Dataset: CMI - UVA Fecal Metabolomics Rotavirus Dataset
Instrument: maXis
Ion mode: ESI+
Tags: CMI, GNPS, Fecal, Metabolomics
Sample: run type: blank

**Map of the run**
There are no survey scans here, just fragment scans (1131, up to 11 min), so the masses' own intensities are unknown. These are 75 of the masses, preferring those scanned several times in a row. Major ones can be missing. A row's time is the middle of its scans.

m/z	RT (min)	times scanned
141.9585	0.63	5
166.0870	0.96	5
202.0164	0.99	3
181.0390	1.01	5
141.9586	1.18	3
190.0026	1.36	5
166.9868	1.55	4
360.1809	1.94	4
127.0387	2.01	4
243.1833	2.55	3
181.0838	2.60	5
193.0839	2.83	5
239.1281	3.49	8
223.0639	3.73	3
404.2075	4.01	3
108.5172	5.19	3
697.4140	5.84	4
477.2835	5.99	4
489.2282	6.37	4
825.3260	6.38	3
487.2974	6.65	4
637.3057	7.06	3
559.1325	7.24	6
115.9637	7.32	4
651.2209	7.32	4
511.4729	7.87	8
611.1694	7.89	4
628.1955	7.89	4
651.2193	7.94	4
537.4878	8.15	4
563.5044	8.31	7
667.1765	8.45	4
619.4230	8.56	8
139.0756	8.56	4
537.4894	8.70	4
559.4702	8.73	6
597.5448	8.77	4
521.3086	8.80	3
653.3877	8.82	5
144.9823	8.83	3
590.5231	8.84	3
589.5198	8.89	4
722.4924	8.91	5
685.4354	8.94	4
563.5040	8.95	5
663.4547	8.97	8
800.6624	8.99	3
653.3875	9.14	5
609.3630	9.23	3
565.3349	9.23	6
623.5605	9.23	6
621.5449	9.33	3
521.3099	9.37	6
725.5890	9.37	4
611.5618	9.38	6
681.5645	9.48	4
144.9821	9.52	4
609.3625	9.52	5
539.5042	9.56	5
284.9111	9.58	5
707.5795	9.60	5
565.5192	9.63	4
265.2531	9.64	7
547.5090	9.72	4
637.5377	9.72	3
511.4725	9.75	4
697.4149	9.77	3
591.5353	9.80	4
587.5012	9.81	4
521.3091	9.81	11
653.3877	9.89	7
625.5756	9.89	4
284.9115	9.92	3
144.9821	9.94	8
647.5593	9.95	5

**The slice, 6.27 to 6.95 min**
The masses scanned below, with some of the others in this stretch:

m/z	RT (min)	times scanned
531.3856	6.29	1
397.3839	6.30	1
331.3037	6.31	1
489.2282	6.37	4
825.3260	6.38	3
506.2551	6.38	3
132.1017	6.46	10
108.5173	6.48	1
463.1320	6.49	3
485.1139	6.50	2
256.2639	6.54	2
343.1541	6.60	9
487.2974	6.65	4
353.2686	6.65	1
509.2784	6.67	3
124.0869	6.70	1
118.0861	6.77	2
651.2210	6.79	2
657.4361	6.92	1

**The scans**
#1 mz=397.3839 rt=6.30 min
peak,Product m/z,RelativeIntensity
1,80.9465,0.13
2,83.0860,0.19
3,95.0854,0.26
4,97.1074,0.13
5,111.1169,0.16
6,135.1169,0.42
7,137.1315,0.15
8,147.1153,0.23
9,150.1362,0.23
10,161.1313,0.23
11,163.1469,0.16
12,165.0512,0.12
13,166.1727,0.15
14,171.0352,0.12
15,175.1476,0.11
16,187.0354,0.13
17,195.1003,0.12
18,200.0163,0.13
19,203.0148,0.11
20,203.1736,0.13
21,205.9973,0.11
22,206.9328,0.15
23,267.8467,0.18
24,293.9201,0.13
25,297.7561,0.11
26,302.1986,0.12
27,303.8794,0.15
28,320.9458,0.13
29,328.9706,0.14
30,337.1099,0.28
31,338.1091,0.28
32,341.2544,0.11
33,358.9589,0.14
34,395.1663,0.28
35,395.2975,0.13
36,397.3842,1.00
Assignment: By mass alone: 135.1169 C10H15+, 111.1169 C8H15+, 95.0854 C7H11+, 83.0860 C6H11+. No formula scored well. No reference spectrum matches.

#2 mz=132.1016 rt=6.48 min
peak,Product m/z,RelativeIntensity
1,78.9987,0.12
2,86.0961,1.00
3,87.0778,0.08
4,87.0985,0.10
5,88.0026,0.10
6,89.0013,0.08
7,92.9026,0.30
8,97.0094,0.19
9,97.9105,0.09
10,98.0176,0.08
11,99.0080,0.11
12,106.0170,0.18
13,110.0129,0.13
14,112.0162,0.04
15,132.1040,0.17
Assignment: Composition C6H14NO2+; not identified further. A better scan would help confirm this. Some main peaks are unassigned, so the spectrum may be mixed.

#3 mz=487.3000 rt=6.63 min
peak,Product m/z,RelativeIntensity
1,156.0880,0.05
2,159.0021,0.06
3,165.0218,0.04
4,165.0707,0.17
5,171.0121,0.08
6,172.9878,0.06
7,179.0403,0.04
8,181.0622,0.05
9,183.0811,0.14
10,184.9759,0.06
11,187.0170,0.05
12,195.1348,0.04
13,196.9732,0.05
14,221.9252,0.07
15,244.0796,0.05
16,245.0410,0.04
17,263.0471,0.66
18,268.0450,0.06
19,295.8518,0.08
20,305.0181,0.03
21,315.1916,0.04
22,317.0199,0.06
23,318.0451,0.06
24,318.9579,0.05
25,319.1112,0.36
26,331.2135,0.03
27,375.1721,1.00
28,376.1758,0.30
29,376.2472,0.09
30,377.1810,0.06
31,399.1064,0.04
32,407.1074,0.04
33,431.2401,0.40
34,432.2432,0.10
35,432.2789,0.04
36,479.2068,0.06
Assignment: Ion C29H44O4P+, likely [M+H]+ of C29H43O4P; structure open. A better scan would help confirm this. Confidence 0.76.
Peak formulas, by exact mass:
375.1721 C21H28O4P+ (C8H16 lost)
319.1112 C17H20O4P+ (C12H24 lost)
263.0471 C13H12O4P+
187.0170 C7H8O4P+
183.0811 C13H11O+
181.0622 C6H14O4P+
165.0707 C13H9+
Chance of each structure for C29H43O4P [M+H]+:
CC(C)(C)c1cc2c(c(C(C)(C)C)c1)OP(=O)(O)Oc1c(cc(C(C)(C)C)cc1C(C)(C)C)C2 (0.32)
none of these (0.68)

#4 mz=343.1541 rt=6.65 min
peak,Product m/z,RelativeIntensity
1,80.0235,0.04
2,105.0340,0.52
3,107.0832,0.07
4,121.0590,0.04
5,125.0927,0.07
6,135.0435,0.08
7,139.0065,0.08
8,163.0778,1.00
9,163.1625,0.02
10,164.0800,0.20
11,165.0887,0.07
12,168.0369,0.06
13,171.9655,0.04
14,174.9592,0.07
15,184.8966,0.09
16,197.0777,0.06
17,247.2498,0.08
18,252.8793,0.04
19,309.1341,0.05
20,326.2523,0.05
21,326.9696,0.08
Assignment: Composition C20H23O5+; not identified further. A better scan would help confirm this. Some main peaks are unassigned, so the spectrum may be mixed.

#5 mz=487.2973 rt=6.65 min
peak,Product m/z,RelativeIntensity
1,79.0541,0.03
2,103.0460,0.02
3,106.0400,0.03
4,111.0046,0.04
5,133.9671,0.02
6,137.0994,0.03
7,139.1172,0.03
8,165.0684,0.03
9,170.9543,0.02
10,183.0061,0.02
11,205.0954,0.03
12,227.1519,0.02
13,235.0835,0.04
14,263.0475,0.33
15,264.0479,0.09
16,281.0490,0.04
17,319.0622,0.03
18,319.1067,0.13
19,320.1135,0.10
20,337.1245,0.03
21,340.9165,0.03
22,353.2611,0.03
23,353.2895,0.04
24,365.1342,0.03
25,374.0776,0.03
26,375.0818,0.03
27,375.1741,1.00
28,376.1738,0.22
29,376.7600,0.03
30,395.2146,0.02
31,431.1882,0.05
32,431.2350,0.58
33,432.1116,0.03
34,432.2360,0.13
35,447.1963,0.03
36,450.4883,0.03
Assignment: Ion C29H44O4P+, likely [M+H]+ of C29H43O4P; structure open. A better scan would help confirm this. Confidence 0.76.
Peak formulas, by exact mass:
431.2350 C25H36O4P+ (C4H8 lost)
375.1741 C21H28O4P+ (C8H16 lost)
263.0475 C13H12O4P+
Chance of each structure for C29H43O4P [M+H]+:
CC(C)(C)c1cc2c(c(C(C)(C)C)c1)OP(=O)(O)Oc1c(cc(C(C)(C)C)cc1C(C)(C)C)C2 (0.32)
none of these (0.68)

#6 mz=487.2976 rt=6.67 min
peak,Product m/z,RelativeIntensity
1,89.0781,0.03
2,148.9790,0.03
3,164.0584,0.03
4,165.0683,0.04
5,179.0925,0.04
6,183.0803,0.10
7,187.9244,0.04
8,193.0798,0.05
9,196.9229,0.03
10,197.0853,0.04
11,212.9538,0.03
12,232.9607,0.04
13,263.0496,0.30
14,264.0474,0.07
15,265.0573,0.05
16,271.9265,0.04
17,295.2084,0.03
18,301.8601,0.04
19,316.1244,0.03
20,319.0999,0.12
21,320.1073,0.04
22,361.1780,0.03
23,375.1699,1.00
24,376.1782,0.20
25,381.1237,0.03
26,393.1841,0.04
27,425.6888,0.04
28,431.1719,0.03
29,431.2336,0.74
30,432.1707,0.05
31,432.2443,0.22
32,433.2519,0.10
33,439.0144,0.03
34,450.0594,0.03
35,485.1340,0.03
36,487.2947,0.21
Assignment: Ion formula probably C29H44O4P+. A better scan would help confirm this.

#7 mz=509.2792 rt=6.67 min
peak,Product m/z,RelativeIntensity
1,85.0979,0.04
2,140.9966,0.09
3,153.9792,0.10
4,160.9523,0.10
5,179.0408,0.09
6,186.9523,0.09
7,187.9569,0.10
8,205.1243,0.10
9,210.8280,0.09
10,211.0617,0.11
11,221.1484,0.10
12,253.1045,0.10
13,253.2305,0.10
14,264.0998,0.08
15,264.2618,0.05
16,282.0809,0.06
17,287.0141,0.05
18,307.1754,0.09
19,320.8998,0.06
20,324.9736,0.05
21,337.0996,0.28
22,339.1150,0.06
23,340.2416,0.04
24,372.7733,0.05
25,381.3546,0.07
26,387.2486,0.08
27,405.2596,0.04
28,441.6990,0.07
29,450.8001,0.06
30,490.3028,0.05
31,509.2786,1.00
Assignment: Elutes with scan 3, and the two masses fit one molecule, C29H43O4P, as [M+H]+ there and [M+Na]+ here. That would make the ion C29H43NaO4P+.

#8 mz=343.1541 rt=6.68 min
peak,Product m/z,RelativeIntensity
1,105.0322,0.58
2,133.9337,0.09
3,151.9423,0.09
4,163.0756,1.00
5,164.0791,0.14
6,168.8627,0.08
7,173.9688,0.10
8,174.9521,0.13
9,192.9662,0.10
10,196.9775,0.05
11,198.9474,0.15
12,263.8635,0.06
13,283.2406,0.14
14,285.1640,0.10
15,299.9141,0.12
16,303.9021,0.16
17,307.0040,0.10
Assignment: Likely Di(propylene glycol) dibenzoate, CC(COCC(C)OC(=O)c1ccccc1)OC(=O)c1ccccc1 or a close isomer (C20H22O5, [M+H]+).

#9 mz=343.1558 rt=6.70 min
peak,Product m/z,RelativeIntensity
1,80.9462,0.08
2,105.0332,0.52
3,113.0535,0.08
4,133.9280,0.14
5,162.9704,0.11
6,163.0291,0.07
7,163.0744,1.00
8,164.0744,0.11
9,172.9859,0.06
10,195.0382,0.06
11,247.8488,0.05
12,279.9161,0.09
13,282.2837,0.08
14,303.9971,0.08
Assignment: Composition C20H23O5+; not identified further. A better scan would help confirm this.

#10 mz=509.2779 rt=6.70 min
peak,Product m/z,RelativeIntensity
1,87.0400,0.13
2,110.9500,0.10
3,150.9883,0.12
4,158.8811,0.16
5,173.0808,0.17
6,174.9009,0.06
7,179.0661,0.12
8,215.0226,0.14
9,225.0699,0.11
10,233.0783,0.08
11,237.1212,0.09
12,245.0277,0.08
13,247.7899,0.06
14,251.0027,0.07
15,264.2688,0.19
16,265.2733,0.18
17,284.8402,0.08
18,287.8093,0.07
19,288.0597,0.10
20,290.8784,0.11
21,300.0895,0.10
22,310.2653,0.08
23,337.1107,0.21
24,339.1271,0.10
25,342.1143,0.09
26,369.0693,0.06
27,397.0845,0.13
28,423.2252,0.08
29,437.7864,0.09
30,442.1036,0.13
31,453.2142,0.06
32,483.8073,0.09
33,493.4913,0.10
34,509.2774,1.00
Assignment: Elutes with scan 3, and the two masses fit one molecule, C29H43O4P, as [M+H]+ there and [M+Na]+ here. So this ion is probably C29H43NaO4P+.

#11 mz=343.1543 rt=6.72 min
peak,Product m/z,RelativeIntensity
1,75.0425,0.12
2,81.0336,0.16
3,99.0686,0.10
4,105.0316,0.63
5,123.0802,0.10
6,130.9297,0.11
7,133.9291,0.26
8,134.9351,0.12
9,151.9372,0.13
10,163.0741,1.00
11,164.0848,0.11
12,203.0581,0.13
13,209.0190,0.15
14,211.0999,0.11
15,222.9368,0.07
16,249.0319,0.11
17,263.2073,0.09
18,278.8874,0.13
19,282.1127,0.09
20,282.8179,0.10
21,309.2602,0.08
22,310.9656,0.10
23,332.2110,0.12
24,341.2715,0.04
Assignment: Composition C20H23O5+; not identified further. Some main peaks are unassigned, so the spectrum may be mixed.

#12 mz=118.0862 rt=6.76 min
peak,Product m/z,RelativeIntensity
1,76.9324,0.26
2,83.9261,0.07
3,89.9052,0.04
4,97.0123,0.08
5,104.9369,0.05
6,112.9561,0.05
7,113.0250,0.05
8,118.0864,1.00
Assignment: Ion formula probably C5H12NO2+. A better scan would help confirm this.

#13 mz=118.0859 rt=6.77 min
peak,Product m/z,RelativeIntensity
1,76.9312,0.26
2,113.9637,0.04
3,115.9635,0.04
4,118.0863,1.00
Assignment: Composition C5H12NO2+; not identified further. A better scan would help confirm this.

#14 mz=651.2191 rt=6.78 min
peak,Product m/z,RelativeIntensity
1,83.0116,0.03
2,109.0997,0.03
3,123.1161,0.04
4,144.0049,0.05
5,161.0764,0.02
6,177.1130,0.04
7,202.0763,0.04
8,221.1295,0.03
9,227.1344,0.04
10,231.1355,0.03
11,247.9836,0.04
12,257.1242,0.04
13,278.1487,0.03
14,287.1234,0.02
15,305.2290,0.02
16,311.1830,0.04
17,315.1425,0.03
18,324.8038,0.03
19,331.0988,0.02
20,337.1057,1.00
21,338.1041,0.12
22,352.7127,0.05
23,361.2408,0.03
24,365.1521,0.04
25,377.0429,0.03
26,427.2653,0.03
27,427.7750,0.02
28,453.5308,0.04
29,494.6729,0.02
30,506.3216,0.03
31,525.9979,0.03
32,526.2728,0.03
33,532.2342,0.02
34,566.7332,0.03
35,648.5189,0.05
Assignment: Composition C36H36NaO10+; not identified further. A better scan would help confirm this. Confidence 0.92.
Peak formulas, by exact mass:
365.1521 C24H22NaO2+
337.1057 C18H18NaO5+

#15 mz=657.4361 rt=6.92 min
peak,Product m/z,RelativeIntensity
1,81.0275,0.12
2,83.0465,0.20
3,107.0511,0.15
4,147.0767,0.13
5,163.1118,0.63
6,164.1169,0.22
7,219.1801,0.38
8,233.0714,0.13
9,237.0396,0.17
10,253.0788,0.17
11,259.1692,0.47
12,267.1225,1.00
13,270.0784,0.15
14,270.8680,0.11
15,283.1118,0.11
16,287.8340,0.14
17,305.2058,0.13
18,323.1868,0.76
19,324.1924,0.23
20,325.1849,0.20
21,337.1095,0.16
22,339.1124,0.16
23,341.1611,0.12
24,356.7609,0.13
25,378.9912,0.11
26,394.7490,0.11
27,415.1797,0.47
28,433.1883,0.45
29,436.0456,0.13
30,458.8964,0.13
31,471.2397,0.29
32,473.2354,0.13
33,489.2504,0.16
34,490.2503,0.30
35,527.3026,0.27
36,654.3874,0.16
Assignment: By mass alone: 147.0767 C5H11N2O3+. No formula scored well. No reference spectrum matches.

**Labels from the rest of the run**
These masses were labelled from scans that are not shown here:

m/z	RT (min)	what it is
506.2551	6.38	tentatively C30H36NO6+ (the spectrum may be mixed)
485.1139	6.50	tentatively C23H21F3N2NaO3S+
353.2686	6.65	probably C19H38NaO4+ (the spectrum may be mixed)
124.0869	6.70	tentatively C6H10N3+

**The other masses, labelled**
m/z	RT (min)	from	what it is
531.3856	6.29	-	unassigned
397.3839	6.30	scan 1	unassigned
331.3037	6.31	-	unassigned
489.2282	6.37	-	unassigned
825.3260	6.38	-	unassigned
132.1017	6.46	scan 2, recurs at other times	probably C6H14NO2+ (the spectrum may be mixed) (perhaps background, or a peak's tail)
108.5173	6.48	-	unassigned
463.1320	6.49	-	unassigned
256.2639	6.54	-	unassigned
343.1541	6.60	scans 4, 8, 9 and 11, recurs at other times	likely Di(propylene glycol) dibenzoate or an isomer, C20H22O5 [M+H]+, usually a lab contaminant (perhaps background, or a peak's tail)
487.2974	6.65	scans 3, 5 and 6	probably C29H43O4P [M+H]+
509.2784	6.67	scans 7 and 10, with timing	probably [M+Na]+ of the molecule that gives 487.2974 (C29H43O4P)
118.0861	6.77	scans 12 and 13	tentatively C5H12NO2+
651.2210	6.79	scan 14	probably C36H36NaO10+
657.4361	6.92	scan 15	unassigned

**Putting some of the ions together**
- At 6.65 min, 2 masses probably come from one molecule, C29H43O4P: 487.2974 [M+H]+ and 509.2784 [M+Na]+.